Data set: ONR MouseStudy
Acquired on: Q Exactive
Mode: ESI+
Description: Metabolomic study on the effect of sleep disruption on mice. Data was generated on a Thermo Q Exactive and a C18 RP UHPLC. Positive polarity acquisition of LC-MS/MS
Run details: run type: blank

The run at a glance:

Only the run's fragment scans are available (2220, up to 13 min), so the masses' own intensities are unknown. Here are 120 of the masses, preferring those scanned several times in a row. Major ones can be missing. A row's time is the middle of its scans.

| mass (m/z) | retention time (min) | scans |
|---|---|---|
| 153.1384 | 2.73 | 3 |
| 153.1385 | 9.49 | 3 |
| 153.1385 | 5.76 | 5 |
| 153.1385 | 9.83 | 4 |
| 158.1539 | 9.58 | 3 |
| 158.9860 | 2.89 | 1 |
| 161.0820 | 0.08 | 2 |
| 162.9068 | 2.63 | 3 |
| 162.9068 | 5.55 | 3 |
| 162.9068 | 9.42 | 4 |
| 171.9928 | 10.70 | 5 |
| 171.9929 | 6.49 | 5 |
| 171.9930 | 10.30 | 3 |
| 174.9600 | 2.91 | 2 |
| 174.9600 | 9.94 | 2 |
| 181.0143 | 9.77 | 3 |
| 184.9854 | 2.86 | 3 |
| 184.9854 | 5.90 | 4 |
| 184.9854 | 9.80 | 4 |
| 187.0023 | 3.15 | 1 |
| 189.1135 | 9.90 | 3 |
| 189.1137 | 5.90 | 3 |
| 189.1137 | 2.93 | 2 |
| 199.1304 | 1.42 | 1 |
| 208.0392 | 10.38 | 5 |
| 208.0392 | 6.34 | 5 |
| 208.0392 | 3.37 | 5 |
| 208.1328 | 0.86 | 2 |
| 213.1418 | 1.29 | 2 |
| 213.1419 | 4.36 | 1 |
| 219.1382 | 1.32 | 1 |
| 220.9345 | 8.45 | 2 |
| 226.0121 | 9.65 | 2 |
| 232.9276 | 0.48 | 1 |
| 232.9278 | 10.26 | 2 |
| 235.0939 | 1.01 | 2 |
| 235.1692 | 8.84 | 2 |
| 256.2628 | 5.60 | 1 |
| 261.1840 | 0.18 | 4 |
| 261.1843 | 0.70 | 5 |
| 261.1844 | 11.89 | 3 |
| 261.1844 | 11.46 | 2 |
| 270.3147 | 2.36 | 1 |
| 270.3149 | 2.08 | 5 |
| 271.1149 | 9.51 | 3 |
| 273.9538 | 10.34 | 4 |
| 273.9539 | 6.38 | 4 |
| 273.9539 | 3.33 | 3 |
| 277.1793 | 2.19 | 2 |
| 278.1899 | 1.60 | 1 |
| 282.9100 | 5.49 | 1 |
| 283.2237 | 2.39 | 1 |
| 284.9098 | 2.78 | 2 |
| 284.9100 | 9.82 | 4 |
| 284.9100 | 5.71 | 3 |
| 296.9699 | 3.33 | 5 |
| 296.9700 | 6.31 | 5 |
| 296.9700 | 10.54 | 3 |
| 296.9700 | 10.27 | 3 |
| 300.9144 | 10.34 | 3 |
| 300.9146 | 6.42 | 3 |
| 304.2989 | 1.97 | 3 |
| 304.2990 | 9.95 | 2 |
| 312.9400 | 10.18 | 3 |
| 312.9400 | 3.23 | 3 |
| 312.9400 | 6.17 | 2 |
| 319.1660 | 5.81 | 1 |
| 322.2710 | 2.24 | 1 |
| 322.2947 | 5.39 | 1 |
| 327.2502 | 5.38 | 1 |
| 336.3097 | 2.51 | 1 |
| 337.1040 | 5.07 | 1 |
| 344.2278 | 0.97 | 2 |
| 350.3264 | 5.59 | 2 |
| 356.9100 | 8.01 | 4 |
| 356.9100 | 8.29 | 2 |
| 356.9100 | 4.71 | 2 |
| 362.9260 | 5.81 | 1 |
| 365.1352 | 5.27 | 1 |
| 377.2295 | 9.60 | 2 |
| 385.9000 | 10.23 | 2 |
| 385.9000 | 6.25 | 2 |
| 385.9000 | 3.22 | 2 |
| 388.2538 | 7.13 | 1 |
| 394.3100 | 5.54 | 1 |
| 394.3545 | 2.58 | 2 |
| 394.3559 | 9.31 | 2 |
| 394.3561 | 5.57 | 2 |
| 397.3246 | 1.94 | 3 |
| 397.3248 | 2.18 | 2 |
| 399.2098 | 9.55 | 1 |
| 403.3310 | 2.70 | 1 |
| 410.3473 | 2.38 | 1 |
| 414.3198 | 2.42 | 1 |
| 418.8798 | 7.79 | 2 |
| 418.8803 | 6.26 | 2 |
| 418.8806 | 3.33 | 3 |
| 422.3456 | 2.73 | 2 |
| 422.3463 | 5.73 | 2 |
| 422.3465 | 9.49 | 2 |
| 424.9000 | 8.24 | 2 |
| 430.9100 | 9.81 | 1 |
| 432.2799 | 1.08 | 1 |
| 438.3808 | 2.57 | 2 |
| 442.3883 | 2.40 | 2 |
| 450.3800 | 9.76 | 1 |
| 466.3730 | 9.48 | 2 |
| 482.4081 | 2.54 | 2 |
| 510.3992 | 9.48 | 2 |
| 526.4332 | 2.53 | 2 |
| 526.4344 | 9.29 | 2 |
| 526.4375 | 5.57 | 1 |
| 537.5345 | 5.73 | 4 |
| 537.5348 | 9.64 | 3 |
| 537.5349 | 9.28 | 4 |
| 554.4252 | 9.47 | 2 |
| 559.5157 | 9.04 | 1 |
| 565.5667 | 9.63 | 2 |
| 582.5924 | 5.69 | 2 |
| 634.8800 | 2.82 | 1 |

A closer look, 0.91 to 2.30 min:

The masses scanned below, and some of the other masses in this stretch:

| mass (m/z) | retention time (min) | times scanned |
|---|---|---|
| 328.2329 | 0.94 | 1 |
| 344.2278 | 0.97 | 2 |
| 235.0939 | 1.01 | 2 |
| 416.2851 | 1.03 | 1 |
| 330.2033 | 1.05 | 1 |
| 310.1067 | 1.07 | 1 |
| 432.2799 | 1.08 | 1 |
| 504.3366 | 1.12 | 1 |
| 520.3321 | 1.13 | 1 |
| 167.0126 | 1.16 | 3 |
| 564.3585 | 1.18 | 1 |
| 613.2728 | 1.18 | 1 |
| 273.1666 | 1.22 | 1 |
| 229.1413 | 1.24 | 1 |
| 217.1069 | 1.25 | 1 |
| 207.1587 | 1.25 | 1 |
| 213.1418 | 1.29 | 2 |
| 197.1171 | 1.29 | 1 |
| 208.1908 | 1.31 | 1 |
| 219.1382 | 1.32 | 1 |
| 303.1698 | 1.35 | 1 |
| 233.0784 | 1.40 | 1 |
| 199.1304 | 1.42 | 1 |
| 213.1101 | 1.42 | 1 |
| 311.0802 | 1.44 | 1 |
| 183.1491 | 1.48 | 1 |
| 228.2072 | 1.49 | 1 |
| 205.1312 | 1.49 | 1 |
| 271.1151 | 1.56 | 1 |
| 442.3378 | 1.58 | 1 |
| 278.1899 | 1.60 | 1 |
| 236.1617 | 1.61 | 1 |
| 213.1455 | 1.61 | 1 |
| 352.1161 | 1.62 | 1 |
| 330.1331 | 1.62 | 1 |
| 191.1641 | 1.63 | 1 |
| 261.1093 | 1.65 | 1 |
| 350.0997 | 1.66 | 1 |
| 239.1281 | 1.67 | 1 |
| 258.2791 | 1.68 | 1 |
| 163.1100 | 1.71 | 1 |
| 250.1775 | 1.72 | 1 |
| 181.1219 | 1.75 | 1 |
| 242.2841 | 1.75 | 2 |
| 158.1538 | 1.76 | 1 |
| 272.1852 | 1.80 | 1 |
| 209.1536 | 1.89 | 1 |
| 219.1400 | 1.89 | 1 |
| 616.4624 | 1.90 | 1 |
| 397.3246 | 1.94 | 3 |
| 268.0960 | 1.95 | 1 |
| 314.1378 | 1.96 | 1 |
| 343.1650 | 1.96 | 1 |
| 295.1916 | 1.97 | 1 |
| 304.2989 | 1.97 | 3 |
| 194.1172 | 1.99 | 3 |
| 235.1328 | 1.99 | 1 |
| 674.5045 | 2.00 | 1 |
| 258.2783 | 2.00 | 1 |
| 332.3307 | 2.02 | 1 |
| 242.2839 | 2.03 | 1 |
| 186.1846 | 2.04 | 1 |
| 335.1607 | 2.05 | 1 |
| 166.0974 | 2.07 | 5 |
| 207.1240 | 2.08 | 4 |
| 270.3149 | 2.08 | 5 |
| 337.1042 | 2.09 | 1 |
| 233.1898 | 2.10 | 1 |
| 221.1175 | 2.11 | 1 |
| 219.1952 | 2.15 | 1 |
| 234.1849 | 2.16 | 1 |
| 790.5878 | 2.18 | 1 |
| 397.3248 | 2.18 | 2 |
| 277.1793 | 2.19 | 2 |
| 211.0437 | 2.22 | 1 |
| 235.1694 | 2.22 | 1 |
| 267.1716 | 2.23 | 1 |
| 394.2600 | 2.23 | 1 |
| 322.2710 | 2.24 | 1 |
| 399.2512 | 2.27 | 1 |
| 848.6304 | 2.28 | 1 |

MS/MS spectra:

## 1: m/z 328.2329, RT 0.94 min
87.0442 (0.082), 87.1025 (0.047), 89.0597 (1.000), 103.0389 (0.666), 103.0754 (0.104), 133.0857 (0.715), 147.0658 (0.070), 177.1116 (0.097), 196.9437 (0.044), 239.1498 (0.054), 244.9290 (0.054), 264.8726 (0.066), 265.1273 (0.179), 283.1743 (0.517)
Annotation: Tentatively CCOCCOCCOCCOCCOCCOCCO (C14H30O7, [M+NH4]+). Confidence 0.58. Likely class: Organooxygen compounds.
Peaks:
  87.0442 C4H7O2+
  89.0597 C4H9O2+
  103.0389 C4H7O3+
  103.0754 C5H11O2+
  133.0857 C6H13O3+
  147.0658 C6H11O4+
  177.1116 C8H17O4+
  239.1498 C10H23O6+
  283.1743 C12H27O7+
Possible structures for C14H30O7 [M+NH4]+ (probability):
  CCOCCOCCOCCOCCOCCOCCO 0.58
  none of these 0.42

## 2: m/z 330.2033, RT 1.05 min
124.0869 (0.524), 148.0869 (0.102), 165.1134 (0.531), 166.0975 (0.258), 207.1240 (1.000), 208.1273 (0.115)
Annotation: No annotation.

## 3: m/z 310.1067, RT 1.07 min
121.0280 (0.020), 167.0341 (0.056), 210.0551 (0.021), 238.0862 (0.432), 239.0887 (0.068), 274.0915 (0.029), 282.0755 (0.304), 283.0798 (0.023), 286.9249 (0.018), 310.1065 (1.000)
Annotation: Tentative composition C18H16NO4+. Confidence 0.58.
Peaks:
  121.0280 C7H5O2+
  167.0341 C8H7O4+
  210.0551 C13H8NO2+
  238.0862 C15H12NO2+
  282.0755 C16H12NO4+
  310.1065 C18H16NO4+ (precursor)

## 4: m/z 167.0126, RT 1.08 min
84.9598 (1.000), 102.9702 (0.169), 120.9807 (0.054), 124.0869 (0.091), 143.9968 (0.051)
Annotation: Probably not a sample metabolite as such: calcium adduct ion, CaC5H7N2O2+. Confidence 0.89.

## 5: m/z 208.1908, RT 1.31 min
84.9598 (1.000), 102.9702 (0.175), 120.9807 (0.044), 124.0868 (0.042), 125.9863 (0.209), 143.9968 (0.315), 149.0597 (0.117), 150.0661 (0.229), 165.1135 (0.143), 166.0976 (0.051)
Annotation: Tentative composition C10H26NO3+. This spectrum alone may not be enough to confirm it. Some main peaks are unassigned, so the spectrum may be mixed.

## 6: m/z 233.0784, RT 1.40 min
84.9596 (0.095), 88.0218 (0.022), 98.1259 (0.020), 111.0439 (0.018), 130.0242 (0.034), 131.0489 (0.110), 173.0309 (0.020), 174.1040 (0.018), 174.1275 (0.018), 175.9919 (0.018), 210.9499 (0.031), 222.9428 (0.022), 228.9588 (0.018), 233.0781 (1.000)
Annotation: Tentative composition C11H14NaO4+.

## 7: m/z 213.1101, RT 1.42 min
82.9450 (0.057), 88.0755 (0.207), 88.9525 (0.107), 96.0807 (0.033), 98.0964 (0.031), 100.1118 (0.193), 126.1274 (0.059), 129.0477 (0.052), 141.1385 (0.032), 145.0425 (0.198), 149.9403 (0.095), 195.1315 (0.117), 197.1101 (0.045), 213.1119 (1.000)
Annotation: Unassigned.

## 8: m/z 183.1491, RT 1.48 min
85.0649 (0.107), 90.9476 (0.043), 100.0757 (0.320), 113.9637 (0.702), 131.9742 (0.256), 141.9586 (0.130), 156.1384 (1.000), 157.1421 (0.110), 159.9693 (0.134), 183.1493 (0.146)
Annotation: Ion C10H19N2O+, likely [M+H]+ of C10H18N2O; structure open. Confidence 0.92.
Peaks:
  85.0649 C5H9O+
  100.0757 C5H10NO+
  156.1384 C9H18NO+
  183.1493 C10H19N2O+ (precursor)

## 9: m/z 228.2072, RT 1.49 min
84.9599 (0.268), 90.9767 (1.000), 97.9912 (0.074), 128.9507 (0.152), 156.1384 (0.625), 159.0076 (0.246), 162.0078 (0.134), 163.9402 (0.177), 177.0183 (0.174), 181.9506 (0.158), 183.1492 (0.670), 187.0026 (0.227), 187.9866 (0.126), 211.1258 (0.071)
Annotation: Tentative composition C12H26N3O+. This spectrum alone may not be enough to confirm it. Some main peaks are unassigned, so the spectrum may be mixed.

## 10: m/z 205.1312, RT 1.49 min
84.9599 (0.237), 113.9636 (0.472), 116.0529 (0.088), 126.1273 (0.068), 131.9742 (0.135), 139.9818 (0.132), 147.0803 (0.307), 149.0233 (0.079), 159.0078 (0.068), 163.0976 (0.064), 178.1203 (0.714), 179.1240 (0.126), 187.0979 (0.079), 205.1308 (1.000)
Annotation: Elutes with scan 8, and the two masses fit one molecule, C10H18N2O, as [M+H]+ there and [M+Na]+ here. So this ion is probably C10H18N2NaO+.

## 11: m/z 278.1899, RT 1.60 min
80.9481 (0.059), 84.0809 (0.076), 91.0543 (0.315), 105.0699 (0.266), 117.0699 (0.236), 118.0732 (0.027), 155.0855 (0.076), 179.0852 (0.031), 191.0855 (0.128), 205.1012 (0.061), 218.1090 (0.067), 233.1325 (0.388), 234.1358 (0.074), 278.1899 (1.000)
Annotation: Composition C20H24N+; not identified further. Confidence 1.00. Likely class: Dibenzocycloheptenes.
Peaks:
  84.0809 C5H10N+
  91.0543 C7H7+
  105.0699 C8H9+
  117.0699 C9H9+
  155.0855 C12H11+
  179.0852 C14H11+
  191.0855 C15H11+
  205.1012 C16H13+
  218.1090 C17H14+•
  233.1325 C18H17+
  278.1899 C20H24N+ (precursor)

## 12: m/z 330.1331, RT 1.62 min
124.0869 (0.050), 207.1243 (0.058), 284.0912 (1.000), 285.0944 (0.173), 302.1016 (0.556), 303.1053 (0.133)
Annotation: Ion C18H20NO5+, likely [M+H]+ of C18H19NO5; structure open. Confidence 0.98.
Peaks:
  284.0912 C16H14NO4+
  302.1016 C16H16NO5+

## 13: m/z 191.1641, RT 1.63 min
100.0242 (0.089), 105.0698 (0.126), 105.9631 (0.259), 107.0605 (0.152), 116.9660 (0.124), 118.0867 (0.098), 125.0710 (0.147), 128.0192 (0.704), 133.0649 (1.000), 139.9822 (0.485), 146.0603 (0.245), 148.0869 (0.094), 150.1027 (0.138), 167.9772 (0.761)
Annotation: Unassigned.

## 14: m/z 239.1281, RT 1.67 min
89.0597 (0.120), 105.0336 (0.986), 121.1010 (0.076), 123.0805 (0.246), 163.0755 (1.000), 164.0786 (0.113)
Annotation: Ion C13H19O4+, likely [M+H]+ of C13H18O4; structure open. Confidence 0.95.
Peaks:
  89.0597 C4H9O2+
  105.0336 C7H5O+
  121.1010 C9H13+
  123.0805 C8H11O+
  163.0755 C10H11O2+
Possible structures for C13H18O4 [M+H]+ (probability):
  2-[2-(2-methoxyethoxy)ethoxy]-1-phenylethanone, COCCOCCOCC(=O)c1ccccc1 0.14
  1-(2-hydroxypropoxy)propan-2-yl benzoate, CC(O)COCC(C)OC(=O)c1ccccc1 0.09
  none of these 0.77

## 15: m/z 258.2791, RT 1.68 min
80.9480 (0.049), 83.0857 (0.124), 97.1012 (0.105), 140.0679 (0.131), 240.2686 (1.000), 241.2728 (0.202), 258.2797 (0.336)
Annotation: Ion C16H36NO+, likely [M+H]+ of C16H35NO; structure open. Confidence 0.94.
Peaks:
  83.0857 C6H11+
  97.1012 C7H13+
  240.2686 C16H34N+
  258.2797 C16H36NO+ (precursor)
Possible structures for C16H35NO [M+H]+ (probability):
  1-aminohexadecan-2-ol, CCCCCCCCCCCCCCC(O)CN 0.22
  CCCCCCCCCCCCC(O)CCCN (in silico) 0.03
  none of these 0.75

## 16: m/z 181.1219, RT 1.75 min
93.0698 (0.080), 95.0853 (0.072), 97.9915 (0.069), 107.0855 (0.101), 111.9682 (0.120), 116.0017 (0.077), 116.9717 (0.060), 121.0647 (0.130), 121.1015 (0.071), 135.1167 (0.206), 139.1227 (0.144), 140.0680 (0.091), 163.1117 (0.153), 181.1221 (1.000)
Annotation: Composition C11H17O2+; not identified further. Confidence 1.00.
Peaks:
  93.0698 C7H9+
  95.0853 C7H11+
  107.0855 C8H11+
  121.0647 C8H9O+
  121.1015 C9H13+
  135.1167 C10H15+
  163.1117 C11H15O+
  181.1221 C11H17O2+ (precursor)
Possible structures for C11H16O2 [M+H]+ (probability):
  Dihydroactinidiolide, CC1(C)CCCC2(C)OC(=O)C=C12 0.34
  5-(but-3-en-1-yl)-3-propylfuran-2(5H)-one, C=CCCC1C=C(CCC)C(=O)O1 0.09
  7E,10-undecadien-4-olide, C=CCC=CCCC1CCC(=O)O1 0.09
  7-oxatricyclo[4.3.3.01,6]dodecan-8-one, O=C1CC23CCCCC2(CCC3)O1 0.05
  none of these 0.43

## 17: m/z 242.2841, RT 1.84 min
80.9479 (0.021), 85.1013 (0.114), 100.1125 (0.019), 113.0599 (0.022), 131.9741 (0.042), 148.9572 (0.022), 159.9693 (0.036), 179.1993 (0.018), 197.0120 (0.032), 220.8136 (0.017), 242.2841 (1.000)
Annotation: Composition C16H36N+; not identified further.

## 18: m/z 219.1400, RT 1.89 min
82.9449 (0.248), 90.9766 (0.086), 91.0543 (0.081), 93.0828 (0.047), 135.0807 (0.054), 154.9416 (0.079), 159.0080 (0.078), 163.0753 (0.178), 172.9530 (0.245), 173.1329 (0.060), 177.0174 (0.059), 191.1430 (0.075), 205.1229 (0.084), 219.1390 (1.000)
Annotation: Unassigned.

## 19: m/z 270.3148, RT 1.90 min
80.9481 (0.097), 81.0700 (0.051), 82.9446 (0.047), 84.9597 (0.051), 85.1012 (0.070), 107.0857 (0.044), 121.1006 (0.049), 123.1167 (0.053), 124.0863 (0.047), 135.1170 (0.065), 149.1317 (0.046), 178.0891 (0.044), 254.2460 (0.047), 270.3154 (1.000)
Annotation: Tentative composition C18H40N+.

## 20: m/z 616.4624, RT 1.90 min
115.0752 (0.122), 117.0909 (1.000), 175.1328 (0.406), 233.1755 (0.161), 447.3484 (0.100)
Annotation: PPG (10), CC(O)COC(C)COC(C)COC(C)COC(C)COC(C)COC(C)COC(C)COC(C)COC(C)CO or a close isomer (C30H62O11, [M+NH4]+). Confidence 0.93. Likely class: Organooxygen compounds.
Peaks:
  115.0752 C6H11O2+
  117.0909 C6H13O2+
  175.1328 C9H19O3+
  233.1755 C12H25O4+
Possible structures for C30H62O11 [M+NH4]+ (probability):
  PPG (10), CC(O)COC(C)COC(C)COC(C)COC(C)COC(C)COC(C)COC(C)COC(C)COC(C)CO 0.24
  CC(O)COC(C)COC(C)COC(C)COC(C)COCC(C)OCC(C)OCC(C)OCC(C)OCC(C)O 0.10
  none of these 0.66

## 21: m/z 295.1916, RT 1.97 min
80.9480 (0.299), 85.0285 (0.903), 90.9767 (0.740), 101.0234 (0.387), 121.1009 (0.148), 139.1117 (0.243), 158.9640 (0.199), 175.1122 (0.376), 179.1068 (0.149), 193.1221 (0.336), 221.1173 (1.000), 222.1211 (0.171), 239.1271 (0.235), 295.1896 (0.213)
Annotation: Composition C17H27O4+; not identified further. Confidence 1.00.
Peaks:
  85.0285 C4H5O2+
  101.0234 C4H5O3+
  121.1009 C9H13+
  139.1117 C9H15O+
  175.1122 C12H15O+
  179.1068 C11H15O2+
  193.1221 C12H17O2+
  221.1173 C13H17O3+
  239.1271 C13H19O4+
  295.1896 C17H27O4+ (precursor)

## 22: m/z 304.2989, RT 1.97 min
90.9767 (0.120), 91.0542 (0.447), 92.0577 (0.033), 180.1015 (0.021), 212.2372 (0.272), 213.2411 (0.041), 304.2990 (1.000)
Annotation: [M]+ of C21H38N; a weak lead is Benzododecinium, CCCCCCCCCCCC[N+](C)(C)Cc1ccccc1 or something close to it. This spectrum alone may not be enough to confirm it. Confidence 0.65.
Peaks:
  91.0542 C7H7+
  212.2372 C14H30N+
  304.2990 C21H38N+ (precursor)

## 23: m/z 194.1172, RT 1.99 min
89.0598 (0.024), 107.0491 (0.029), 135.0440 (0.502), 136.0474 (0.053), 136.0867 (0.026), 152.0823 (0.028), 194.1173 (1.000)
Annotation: Composition C11H16NO2+; not identified further. Confidence 0.99.
Peaks:
  107.0491 C7H7O+
  135.0440 C8H7O2+
  194.1173 C11H16NO2+ (precursor)

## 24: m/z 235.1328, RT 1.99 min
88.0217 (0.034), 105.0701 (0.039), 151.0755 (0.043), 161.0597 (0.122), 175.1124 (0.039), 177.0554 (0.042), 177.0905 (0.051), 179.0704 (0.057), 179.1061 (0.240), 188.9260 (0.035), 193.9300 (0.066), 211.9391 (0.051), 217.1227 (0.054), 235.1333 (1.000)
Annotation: Composition C14H19O3+; not identified further. Confidence 0.99.
Peaks:
  105.0701 C8H9+
  151.0755 C9H11O2+
  161.0597 C10H9O2+
  175.1124 C12H15O+
  177.0554 C10H9O3+
  177.0905 C11H13O2+
  179.0704 C10H11O3+
  179.1061 C11H15O2+
  217.1227 C14H17O2+
  235.1333 C14H19O3+ (precursor)

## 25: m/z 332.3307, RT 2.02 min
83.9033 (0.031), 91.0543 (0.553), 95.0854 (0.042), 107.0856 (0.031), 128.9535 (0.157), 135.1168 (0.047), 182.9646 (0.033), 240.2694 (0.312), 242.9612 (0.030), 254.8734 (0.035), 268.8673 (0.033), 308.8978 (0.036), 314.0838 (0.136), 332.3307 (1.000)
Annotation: Benzyl-dimethyl-tetradecylammonium, CCCCCCCCCCCCCC[N+](C)(C)Cc1ccccc1 or a close isomer (C23H42N, [M]+). Confidence 0.92.
Peaks:
  91.0543 C7H7+
  95.0854 C7H11+
  107.0856 C8H11+
  135.1168 C10H15+
  240.2694 C16H34N+
  332.3307 C23H42N+ (precursor)

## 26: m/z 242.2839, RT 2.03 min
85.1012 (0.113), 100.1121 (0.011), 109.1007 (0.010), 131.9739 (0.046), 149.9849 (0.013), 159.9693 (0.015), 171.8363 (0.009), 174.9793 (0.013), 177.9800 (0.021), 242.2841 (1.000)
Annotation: Composition C16H36N+; not identified further. Confidence 1.00. Likely class: Organonitrogen compounds.
Peaks:
  85.1012 C6H13+
  100.1121 C6H14N+
  242.2841 C16H36N+ (precursor)

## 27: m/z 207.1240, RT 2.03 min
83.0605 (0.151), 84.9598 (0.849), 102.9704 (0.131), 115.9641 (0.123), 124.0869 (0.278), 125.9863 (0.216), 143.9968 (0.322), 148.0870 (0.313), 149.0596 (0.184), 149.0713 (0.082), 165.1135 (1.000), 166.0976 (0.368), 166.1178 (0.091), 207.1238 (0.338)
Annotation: Composition C10H15N4O+; not identified further. Confidence 0.96.
Peaks:
  83.0605 C4H7N2+
  124.0869 C6H10N3+
  148.0870 C8H10N3+
  149.0713 C8H9N2O+
  165.1135 C8H13N4+
  166.0976 C8H12N3O+
  207.1238 C10H15N4O+ (precursor)

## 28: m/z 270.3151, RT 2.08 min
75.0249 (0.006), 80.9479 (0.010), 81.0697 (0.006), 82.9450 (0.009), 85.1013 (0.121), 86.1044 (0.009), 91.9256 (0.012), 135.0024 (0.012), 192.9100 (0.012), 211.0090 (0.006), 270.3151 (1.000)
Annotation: Composition C18H40N+; not identified further. Confidence 1.00.
Peaks:
  85.1013 C6H13+
  270.3151 C18H40N+ (precursor)

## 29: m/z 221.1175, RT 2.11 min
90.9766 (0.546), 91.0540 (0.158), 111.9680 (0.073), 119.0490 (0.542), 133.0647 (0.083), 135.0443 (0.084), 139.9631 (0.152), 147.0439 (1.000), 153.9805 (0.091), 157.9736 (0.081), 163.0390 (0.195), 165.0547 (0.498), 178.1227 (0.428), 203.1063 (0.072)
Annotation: Ion C13H17O3+, likely [M+H]+ of C13H16O3; structure open. Confidence 0.94.
Peaks:
  91.0540 C7H7+
  119.0490 C8H7O+
  133.0647 C9H9O+
  135.0443 C8H7O2+
  147.0439 C9H7O2+
  163.0390 C9H7O3+
  165.0547 C9H9O3+
  203.1063 C13H15O2+
Possible structures for C13H16O3 [M+H]+ (probability):
  butyl (E)-3-(4-hydroxyphenyl)prop-2-enoate, CCCCOC(=O)C=Cc1ccc(O)cc1 0.11
  butan-2-yl (E)-3-(4-hydroxyphenyl)prop-2-enoate, CCC(C)OC(=O)C=Cc1ccc(O)cc1 0.05
  3-(4-butoxyphenyl)prop-2-enoic acid, CCCCOc1ccc(C=CC(=O)O)cc1 0.04
  none of these 0.80

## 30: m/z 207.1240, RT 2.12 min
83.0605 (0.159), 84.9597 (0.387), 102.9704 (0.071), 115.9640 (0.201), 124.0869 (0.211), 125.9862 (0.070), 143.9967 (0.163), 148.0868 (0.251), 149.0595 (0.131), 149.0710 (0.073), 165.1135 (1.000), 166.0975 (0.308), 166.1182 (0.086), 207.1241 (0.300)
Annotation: Composition C10H15N4O+; not identified further. Confidence 0.96.
Peaks:
  83.0605 C4H7N2+
  124.0869 C6H10N3+
  148.0868 C8H10N3+
  149.0710 C8H9N2O+
  165.1135 C8H13N4+
  166.0975 C8H12N3O+
  207.1241 C10H15N4O+ (precursor)

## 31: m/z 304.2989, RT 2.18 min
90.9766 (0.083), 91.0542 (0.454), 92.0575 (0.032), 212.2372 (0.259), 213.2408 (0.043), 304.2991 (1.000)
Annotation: Benzododecinium, CCCCCCCCCCCC[N+](C)(C)Cc1ccccc1 or a close isomer (C21H38N, [M]+). Confidence 0.91. Likely class: Benzene and substituted derivatives.
Peaks:
  91.0542 C7H7+
  212.2372 C14H30N+
  304.2991 C21H38N+ (precursor)
Possible structures for C21H38N [M]+ (probability):
  Benzododecinium, CCCCCCCCCCCC[N+](C)(C)Cc1ccccc1 0.46
  none of these 0.54

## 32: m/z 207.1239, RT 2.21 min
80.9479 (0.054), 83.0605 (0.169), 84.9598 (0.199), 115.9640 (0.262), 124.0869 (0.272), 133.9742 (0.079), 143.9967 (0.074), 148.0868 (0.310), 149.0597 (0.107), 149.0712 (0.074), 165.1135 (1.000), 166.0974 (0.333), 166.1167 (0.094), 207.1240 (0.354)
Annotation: Composition C10H15N4O+; not identified further. Confidence 1.00.
Peaks:
  83.0605 C4H7N2+
  124.0869 C6H10N3+
  148.0868 C8H10N3+
  149.0712 C8H9N2O+
  165.1135 C8H13N4+
  166.0974 C8H12N3O+
  207.1240 C10H15N4O+ (precursor)

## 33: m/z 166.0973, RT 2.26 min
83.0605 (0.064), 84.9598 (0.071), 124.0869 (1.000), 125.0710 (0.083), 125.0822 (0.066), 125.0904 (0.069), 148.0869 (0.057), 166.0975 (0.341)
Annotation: Composition C8H12N3O+; not identified further. Confidence 0.99.
Peaks:
  83.0605 C4H7N2+
  124.0869 C6H10N3+
  125.0710 C6H9N2O+
  148.0869 C8H10N3+
  166.0975 C8H12N3O+ (precursor)

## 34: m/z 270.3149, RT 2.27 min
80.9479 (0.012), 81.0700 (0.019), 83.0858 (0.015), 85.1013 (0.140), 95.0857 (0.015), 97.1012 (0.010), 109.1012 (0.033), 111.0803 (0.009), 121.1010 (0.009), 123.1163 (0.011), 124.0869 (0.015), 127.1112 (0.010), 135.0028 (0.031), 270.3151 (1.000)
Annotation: Composition C18H40N+; not identified further. Confidence 1.00.
Peaks:
  83.0858 C6H11+
  85.1013 C6H13+
  97.1012 C7H13+
  270.3151 C18H40N+ (precursor)

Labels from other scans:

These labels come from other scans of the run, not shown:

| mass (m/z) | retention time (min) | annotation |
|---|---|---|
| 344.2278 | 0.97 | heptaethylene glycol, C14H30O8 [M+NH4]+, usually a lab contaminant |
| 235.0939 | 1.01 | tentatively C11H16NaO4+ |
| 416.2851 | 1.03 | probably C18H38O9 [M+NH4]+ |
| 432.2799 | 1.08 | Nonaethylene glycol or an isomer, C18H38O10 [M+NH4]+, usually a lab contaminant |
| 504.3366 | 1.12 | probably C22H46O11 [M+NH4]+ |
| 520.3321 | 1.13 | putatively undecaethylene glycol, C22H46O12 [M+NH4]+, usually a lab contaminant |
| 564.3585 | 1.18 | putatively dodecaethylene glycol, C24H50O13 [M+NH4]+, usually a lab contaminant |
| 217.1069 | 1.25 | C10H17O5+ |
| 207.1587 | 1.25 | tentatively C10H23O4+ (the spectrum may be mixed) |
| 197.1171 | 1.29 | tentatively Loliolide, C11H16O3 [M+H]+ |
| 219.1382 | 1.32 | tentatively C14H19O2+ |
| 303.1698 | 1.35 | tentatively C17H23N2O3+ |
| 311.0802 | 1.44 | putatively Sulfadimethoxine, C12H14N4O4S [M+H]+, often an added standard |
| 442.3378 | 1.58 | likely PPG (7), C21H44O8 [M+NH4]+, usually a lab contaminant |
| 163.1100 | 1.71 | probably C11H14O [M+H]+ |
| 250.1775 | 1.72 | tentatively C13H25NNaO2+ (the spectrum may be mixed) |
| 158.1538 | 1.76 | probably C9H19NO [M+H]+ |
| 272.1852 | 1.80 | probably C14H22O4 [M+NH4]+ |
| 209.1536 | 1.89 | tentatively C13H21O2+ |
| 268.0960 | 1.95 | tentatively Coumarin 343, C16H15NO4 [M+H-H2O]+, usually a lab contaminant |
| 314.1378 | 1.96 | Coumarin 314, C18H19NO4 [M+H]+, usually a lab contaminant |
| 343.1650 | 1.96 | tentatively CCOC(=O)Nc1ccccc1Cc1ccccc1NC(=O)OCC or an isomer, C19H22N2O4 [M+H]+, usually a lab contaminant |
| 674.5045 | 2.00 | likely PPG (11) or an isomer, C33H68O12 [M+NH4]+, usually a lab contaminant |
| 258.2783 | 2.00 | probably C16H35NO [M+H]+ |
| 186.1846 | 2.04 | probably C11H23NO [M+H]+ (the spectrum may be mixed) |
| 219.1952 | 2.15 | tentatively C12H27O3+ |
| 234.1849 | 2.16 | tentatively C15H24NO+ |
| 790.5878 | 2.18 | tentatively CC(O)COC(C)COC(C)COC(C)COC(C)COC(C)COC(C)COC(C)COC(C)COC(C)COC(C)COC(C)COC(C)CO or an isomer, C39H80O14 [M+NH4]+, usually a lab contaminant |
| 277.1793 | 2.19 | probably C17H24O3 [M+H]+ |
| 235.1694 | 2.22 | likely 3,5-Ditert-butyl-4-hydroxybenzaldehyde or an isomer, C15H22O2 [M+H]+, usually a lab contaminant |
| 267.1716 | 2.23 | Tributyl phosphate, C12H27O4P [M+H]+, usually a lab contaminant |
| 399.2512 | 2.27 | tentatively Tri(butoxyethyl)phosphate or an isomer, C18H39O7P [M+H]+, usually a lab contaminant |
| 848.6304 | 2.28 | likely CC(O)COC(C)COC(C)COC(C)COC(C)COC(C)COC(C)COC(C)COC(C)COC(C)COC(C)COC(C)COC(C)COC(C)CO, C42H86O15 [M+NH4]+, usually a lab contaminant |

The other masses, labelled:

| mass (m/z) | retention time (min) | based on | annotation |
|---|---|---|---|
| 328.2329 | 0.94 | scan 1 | tentatively CCOCCOCCOCCOCCOCCOCCO, C14H30O7 [M+NH4]+, usually a lab contaminant |
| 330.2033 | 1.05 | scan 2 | not assigned |
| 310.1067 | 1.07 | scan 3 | tentatively C18H16NO4+ |
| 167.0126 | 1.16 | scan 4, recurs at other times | probably a calcium adduct ion (perhaps background, or a peak's tail) |
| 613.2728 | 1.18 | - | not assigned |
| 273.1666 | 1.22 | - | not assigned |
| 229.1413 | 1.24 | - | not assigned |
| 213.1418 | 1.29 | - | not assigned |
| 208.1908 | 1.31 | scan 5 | tentatively C10H26NO3+ (the spectrum may be mixed) |
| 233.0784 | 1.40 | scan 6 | tentatively C11H14NaO4+ |
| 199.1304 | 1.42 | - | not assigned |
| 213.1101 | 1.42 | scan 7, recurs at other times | not assigned (perhaps background, or a peak's tail) |
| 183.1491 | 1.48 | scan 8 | probably C10H18N2O [M+H]+ |
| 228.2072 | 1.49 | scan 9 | tentatively C12H26N3O+ (the spectrum may be mixed) |
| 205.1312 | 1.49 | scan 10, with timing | probably [M+Na]+ of the molecule that gives 183.1491 (C10H18N2O) |
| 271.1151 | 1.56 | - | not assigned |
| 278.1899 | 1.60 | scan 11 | C20H24N+ |
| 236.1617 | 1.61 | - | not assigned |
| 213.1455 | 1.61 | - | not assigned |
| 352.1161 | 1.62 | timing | probably [M+Na]+ of the molecule that gives 330.1331 (C18H19NO5) |
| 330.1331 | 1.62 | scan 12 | probably C18H19NO5 [M+H]+ |
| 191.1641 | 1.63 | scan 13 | not assigned |
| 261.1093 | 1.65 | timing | probably [M+Na]+ of the molecule that gives 239.1281 (C13H18O4) |
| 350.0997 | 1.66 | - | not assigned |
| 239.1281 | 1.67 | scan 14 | probably C13H18O4 [M+H]+ |
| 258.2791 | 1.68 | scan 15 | probably C16H35NO [M+H]+ |
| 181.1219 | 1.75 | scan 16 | C11H17O2+ |
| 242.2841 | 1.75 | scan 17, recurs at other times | probably C16H36N+ (perhaps background, or a peak's tail) |
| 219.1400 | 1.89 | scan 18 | not assigned |
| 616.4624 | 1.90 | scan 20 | PPG (10) or an isomer, C30H62O11 [M+NH4]+, usually a lab contaminant |
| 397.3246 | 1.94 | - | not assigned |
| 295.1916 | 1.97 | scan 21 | C17H27O4+ |
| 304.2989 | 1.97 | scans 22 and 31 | Benzododecinium or an isomer, C21H38N [M]+, usually a lab contaminant |
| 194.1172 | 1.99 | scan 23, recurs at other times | C11H16NO2+ (perhaps background, or a peak's tail) |
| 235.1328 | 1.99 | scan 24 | C14H19O3+ |
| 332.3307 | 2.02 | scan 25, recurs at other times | Benzyl-dimethyl-tetradecylammonium or an isomer, C23H42N [M]+, usually a lab contaminant (perhaps background, or a peak's tail) |
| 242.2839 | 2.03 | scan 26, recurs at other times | C16H36N+ (perhaps background, or a peak's tail) |
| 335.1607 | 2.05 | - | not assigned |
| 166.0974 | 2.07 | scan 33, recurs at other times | C8H12N3O+ (perhaps background, or a peak's tail) |
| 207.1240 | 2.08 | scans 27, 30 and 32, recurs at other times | C10H15N4O+ (perhaps background, or a peak's tail) |
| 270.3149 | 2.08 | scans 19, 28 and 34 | tentatively C18H40N+ |
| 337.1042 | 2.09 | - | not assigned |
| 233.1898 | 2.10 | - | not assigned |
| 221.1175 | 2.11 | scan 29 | probably C13H16O3 [M+H]+ |
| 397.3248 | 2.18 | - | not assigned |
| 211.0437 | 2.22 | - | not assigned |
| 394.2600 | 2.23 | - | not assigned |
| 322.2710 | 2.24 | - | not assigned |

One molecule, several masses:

- At 1.48 min, 2 masses probably come from one molecule, C10H18N2O: 183.1491 [M+H]+ and 205.1312 [M+Na]+.
- At 1.62 min, 2 masses probably come from one molecule, C18H19NO5: 330.1331 [M+H]+ and 352.1161 [M+Na]+.
- At 1.67 min, 2 masses probably come from one molecule, C13H18O4: 239.1281 [M+H]+ and 261.1093 [M+Na]+.